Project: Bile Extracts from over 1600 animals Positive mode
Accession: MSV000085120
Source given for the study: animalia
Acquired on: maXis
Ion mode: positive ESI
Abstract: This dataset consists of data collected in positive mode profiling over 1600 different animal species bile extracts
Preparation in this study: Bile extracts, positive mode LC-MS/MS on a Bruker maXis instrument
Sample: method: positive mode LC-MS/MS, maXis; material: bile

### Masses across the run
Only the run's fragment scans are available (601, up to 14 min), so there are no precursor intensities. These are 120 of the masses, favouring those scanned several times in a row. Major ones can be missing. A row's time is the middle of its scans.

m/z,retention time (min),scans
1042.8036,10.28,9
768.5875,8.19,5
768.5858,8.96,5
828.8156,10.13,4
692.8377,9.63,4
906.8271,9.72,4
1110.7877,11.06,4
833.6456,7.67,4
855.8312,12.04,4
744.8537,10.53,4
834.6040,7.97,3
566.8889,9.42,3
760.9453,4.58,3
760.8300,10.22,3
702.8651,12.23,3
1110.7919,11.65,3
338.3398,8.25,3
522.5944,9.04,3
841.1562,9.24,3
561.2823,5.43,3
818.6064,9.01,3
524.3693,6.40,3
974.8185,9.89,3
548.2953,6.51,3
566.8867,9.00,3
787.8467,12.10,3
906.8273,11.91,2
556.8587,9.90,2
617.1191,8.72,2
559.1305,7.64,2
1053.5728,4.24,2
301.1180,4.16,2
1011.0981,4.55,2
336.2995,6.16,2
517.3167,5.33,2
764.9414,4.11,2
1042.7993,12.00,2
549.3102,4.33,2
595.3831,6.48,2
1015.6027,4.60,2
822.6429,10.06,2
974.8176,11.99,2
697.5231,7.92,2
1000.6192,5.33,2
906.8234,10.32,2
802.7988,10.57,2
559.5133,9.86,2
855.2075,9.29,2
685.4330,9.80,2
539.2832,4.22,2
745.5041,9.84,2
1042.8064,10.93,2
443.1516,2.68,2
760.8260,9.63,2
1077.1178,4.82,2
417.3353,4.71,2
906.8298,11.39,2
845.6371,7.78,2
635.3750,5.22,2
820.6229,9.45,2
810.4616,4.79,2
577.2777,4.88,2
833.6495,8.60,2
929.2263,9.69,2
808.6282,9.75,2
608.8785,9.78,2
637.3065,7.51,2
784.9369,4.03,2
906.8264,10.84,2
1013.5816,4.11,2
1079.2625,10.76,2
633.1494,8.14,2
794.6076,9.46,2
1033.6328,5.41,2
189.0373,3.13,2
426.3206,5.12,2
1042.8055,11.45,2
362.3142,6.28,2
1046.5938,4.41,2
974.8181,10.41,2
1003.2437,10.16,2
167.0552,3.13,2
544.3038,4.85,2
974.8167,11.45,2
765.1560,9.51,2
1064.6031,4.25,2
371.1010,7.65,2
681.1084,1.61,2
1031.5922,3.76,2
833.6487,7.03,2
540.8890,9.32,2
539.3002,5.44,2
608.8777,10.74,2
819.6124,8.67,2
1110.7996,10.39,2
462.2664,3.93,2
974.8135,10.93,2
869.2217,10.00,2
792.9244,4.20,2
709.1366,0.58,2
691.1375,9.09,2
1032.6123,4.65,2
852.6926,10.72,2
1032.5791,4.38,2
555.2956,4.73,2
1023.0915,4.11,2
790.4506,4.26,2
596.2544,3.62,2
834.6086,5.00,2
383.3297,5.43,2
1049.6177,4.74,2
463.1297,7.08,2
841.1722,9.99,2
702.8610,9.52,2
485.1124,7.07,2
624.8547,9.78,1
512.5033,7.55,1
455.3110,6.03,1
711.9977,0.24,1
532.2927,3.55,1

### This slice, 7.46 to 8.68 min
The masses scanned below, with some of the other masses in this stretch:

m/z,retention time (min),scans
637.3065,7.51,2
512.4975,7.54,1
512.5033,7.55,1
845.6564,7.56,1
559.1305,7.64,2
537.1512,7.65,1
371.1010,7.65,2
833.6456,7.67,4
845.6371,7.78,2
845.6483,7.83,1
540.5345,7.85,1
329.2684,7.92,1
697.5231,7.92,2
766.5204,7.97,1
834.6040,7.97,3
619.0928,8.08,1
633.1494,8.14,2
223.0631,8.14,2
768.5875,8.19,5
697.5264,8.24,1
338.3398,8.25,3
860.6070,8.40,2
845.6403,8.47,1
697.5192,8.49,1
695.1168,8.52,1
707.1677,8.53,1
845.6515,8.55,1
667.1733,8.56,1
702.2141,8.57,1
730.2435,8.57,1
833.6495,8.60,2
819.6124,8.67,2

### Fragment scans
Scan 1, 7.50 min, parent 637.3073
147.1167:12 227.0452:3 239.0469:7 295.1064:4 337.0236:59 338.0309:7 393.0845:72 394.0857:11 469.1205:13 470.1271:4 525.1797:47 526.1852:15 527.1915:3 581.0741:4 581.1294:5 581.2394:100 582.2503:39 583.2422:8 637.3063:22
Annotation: Best ion formula, uncertain: C33H51O8P2+. Estimated probability 0.58.
Candidates for C33H50O8P2 [M+H]+, with the chance of each:
CC(C)(C)c1ccc(OP2(=O)OCC3(CO2)COP(=O)(Oc2ccc(C(C)(C)C)cc2C(C)(C)C)OC3)c(C(C)(C)C)c1, p=0.47
something else, p=0.53
Peak formulas, by exact mass:
m/z 147.1167 C11H15+
m/z 393.0845 C15H23O8P2+
m/z 469.1205 C21H27O8P2+
m/z 525.1797 C25H35O8P2+
m/z 581.2394 C29H43O8P2+ (C4H8 lost)
m/z 637.3063 C33H51O8P2+ precursor

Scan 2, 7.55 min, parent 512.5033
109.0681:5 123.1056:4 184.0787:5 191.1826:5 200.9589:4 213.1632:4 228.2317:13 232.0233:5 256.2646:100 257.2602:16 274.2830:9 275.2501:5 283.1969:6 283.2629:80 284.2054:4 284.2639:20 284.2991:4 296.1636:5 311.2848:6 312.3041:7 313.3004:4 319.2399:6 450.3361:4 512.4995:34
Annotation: Composition C32H66NO3+; not identified further. A better scan would help confirm this. Estimated probability 0.96.
Peak formulas, by exact mass:
m/z 228.2317 C14H30NO+
m/z 256.2646 C16H34NO+
m/z 283.2629 C18H35O2+
m/z 512.4995 C32H66NO3+ precursor

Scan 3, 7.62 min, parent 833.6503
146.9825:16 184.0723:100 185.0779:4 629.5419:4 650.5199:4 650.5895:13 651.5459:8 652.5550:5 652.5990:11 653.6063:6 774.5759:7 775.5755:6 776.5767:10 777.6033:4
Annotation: Composition C47H91N2NaO6P+; not identified further. Estimated probability 0.93.
Peak formulas, by exact mass:
m/z 774.5759 C44H82NNaO6P+ (C3H9N lost)
m/z 775.5755 C43H81N2NaO6P+ (C4H10 lost)

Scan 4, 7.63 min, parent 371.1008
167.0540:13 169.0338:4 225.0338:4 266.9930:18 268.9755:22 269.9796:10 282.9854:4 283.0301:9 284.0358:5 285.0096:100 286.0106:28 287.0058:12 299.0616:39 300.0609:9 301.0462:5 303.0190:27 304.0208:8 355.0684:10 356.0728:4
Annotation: Reads as siloxane background ion. Estimated probability 0.95.

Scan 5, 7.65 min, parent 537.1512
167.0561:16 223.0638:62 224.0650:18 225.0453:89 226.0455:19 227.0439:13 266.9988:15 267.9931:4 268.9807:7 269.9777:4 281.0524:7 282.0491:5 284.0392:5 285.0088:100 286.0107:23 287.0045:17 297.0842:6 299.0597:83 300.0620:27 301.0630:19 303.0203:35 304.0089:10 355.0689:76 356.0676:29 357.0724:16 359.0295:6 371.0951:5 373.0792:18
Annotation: Reads as siloxane background ion. Estimated probability 0.95.

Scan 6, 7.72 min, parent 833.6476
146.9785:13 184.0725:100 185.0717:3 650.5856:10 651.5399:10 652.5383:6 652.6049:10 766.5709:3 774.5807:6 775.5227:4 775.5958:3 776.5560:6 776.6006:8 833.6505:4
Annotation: Composition C47H91N2NaO6P+; not identified further. Estimated probability 0.93.
Peak formulas, by exact mass:
m/z 774.5807 C44H82NNaO6P+ (C3H9N lost)
m/z 833.6505 C47H91N2NaO6P+ precursor

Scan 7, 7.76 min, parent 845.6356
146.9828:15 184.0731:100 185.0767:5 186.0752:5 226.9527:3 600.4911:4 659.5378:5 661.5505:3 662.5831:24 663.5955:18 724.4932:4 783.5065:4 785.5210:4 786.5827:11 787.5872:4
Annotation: Ion C46H90N2O9P+, likely [M+NH4]+ of C46H86NO9P; structure open. Estimated probability 0.76. Class: Glycerophospholipids.
Peak formulas, by exact mass:
m/z 146.9828 C4H4O4P+
m/z 184.0731 C5H15NO4P+
m/z 659.5378 C38H76O6P+

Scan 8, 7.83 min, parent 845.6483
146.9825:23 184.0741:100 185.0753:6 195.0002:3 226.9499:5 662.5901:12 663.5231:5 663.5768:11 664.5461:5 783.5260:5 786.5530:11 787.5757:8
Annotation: A weak lead: SM 45:7;O2, C50H89N2O6P, [M+H]+. Estimated probability 0.59.
Peak formulas, by exact mass:
m/z 663.5231 C39H72N2O4P+
m/z 787.5757 C46H80N2O6P+ (C4H10 lost)

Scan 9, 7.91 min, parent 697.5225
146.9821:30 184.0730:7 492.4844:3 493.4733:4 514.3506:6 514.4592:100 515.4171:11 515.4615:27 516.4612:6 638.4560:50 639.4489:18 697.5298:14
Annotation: Ion C37H75N2NaO6P+, likely [M+Na]+ of C37H75N2O6P; structure open. Estimated probability 0.96.
Peak formulas, by exact mass:
m/z 146.9821 C2H5NaO4P+
m/z 638.4560 C34H66NNaO6P+ (C3H9N lost)
m/z 639.4489 C33H65N2NaO6P+ (C4H10 lost)
m/z 697.5298 C37H75N2NaO6P+ precursor

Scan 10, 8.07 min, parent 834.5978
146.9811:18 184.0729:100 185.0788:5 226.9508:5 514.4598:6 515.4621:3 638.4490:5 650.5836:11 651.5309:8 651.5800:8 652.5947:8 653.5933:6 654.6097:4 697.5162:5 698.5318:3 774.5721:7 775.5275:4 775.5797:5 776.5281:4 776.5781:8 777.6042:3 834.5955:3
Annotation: Ion C48H85NO8P+, likely [M+H]+ of C48H84NO8P; structure open. Estimated probability 0.84. Class: Glycerophospholipids.
Peak formulas, by exact mass:
m/z 184.0729 C5H15NO4P+
m/z 514.4598 C34H60NO2+
m/z 638.4490 C36H65NO6P+
m/z 651.5800 C41H80O3P+
m/z 774.5721 C46H81NO6P+ (C2H4O2 lost)
m/z 775.5275 C45H76O8P+ (C3H9N lost)
m/z 834.5955 C48H85NO8P+ precursor

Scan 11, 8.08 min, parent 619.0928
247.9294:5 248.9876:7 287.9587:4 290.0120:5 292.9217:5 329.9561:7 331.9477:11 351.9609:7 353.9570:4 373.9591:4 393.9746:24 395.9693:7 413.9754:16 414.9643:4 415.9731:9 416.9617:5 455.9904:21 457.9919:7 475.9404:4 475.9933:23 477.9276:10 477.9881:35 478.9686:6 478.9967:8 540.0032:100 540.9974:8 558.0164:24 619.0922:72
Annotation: Reads as inorganic or metal-containing ion. A better scan would help confirm this. Estimated probability 0.78.

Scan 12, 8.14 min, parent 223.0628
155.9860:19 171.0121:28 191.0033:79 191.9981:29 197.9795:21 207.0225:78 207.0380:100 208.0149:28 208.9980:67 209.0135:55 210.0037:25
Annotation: Reads as siloxane background ion. A better scan would help confirm this. Estimated probability 0.93.

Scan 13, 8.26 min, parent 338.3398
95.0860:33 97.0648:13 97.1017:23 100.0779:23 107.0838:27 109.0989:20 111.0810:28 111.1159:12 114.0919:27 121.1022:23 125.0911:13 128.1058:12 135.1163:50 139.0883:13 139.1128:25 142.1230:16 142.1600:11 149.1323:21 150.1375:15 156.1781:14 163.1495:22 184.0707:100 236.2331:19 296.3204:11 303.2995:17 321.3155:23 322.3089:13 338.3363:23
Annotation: Mass differences fit NH3 to 321.3155. Small ions: 142.1600 C9H20N+, 139.1128 C9H15O+, 121.1022 C9H13+, 111.1159 C8H15+, 97.1017 C7H13+, 95.0860 C7H11+.

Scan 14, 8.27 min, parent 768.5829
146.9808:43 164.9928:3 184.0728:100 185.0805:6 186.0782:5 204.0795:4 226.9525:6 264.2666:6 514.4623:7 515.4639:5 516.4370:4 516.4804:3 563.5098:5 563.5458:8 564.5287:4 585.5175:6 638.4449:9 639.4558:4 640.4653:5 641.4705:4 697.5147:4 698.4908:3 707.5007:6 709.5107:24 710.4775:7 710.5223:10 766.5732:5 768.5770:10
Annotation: Best ion formula, uncertain: C44H83NO7P+. A better scan would help confirm this. Estimated probability 0.60.
Peak formulas, by exact mass:
m/z 184.0728 C5H15NO4P+
m/z 185.0805 C9H13O4+
m/z 264.2666 C18H34N+
m/z 514.4623 C34H60NO2+
m/z 640.4653 C36H67NO6P+
m/z 709.5107 C41H74O7P+ (C3H9N lost)

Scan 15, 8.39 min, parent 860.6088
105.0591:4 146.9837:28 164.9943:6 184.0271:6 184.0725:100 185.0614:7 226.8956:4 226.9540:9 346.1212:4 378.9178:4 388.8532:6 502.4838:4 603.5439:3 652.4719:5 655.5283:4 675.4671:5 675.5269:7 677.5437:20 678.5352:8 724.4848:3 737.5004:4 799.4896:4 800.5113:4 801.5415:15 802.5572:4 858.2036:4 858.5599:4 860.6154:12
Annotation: Ion C50H87NO8P+, likely [M+H]+ of C50H86NO8P; structure open. A better scan would help confirm this. Estimated probability 0.70.
Peak formulas, by exact mass:
m/z 146.9837 C4H4O4P+
m/z 164.9943 C4H6O5P+
m/z 184.0725 C5H15NO4P+
m/z 502.4838 C30H64NO4+
m/z 675.5269 C38H76O7P+
m/z 801.5415 C47H78O8P+ (C3H9N lost)
m/z 860.6154 C50H87NO8P+ precursor

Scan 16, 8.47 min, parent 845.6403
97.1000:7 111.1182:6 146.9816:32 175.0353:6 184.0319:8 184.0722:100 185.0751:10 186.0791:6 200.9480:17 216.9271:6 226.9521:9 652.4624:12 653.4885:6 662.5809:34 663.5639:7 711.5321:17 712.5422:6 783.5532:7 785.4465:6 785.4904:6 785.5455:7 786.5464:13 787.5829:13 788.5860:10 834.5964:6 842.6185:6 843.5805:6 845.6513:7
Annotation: Best ion formula, uncertain: C46H90N2O9P+. Estimated probability 0.58.
Peak formulas, by exact mass:
m/z 97.1000 C7H13+
m/z 184.0722 C5H15NO4P+
m/z 787.5829 C44H84O9P+ (C2H6N2 lost)
m/z 788.5860 C43H83NO9P+ (C3H7N lost)

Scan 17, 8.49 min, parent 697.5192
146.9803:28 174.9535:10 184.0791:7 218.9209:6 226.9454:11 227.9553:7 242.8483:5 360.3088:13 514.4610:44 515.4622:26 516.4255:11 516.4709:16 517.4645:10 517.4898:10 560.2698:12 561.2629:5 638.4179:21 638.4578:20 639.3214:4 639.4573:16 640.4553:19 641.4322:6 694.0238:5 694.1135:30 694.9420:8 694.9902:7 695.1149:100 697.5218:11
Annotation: Best ion formula, uncertain: C37H75N2NaO6P+. A better scan would help confirm this.

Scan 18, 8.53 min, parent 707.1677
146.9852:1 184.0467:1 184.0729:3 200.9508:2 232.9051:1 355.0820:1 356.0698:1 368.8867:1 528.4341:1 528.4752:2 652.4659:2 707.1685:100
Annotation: Reads as siloxane background ion. A better scan would help confirm this. Estimated probability 0.93.

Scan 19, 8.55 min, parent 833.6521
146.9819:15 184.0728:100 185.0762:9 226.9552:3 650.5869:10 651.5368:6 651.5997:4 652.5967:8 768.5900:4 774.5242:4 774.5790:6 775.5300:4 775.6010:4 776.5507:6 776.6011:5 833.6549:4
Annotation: Composition C47H91N2NaO6P+; not identified further. Estimated probability 0.93.
Peak formulas, by exact mass:
m/z 146.9819 C2H5NaO4P+
m/z 774.5790 C44H82NNaO6P+ (C3H9N lost)
m/z 833.6549 C47H91N2NaO6P+ precursor

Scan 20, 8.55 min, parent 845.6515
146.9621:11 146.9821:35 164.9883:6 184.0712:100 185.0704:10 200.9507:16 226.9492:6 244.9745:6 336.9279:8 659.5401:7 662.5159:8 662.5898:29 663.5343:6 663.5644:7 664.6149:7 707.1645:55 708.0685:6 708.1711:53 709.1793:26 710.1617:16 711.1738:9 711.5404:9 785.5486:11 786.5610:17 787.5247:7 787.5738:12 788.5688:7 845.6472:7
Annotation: Best ion formula, uncertain: C50H90N2O6P+. Much of the strong signal is not assigned to this ion.

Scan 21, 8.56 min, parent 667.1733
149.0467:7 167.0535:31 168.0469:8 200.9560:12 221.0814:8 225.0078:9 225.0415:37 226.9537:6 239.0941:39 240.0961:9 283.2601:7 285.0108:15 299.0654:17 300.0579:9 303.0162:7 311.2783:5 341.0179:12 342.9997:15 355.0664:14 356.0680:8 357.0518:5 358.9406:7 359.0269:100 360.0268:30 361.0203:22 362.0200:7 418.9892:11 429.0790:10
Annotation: Reads as siloxane background ion. Estimated probability 0.95.

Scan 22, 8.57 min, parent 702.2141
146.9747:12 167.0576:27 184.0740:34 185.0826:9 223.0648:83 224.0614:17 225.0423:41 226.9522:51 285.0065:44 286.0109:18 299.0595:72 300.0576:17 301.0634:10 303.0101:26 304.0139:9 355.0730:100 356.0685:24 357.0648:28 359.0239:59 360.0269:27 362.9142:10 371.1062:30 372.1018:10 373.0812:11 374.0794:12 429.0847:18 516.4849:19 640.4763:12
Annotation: Reads as siloxane background ion. Estimated probability 0.95.

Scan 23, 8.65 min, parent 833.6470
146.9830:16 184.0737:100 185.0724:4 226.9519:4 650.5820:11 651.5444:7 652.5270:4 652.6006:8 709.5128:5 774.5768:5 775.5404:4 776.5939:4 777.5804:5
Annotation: Composition C47H91N2NaO6P+; not identified further. Estimated probability 0.97. Class: Sphingolipids.
Peak formulas, by exact mass:
m/z 774.5768 C44H82NNaO6P+ (C3H9N lost)
m/z 776.5939 C44H84NNaO6P+ (C3H7N lost)
m/z 777.5804 C43H83N2NaO6P+ (C4H8 lost)

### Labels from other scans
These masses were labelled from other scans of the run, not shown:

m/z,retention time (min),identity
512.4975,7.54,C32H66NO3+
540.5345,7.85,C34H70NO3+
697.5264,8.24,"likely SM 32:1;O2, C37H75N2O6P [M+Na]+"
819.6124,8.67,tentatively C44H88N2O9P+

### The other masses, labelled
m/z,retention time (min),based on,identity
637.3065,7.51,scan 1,tentatively C33H51O8P2+
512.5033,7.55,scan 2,probably C32H66NO3+
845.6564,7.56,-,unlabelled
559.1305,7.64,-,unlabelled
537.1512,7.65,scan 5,probably a siloxane background ion
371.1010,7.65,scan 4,probably a siloxane background ion
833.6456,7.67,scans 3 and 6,C47H91N2NaO6P+
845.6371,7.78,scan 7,probably C46H86NO9P [M+NH4]+
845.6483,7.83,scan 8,"tentatively SM 45:7;O2, C50H89N2O6P [M+H]+"
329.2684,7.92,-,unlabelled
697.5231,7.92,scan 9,probably C37H75N2O6P [M+Na]+
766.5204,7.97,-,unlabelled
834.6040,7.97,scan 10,probably C48H84NO8P [M+H]+
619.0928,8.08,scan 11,probably an inorganic or metal-containing ion
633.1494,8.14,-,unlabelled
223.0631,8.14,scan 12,probably a siloxane background ion
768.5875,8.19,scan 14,tentatively C44H83NO7P+
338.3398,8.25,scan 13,unlabelled
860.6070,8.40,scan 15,probably C50H86NO8P [M+H]+
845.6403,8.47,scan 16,tentatively C46H90N2O9P+
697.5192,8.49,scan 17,tentatively C37H75N2NaO6P+
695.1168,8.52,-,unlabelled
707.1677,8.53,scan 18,probably a siloxane background ion
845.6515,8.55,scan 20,tentatively C50H90N2O6P+ (the spectrum may be mixed)
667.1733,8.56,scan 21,probably a siloxane background ion
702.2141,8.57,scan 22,probably a siloxane background ion
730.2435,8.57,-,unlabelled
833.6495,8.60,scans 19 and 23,C47H91N2NaO6P+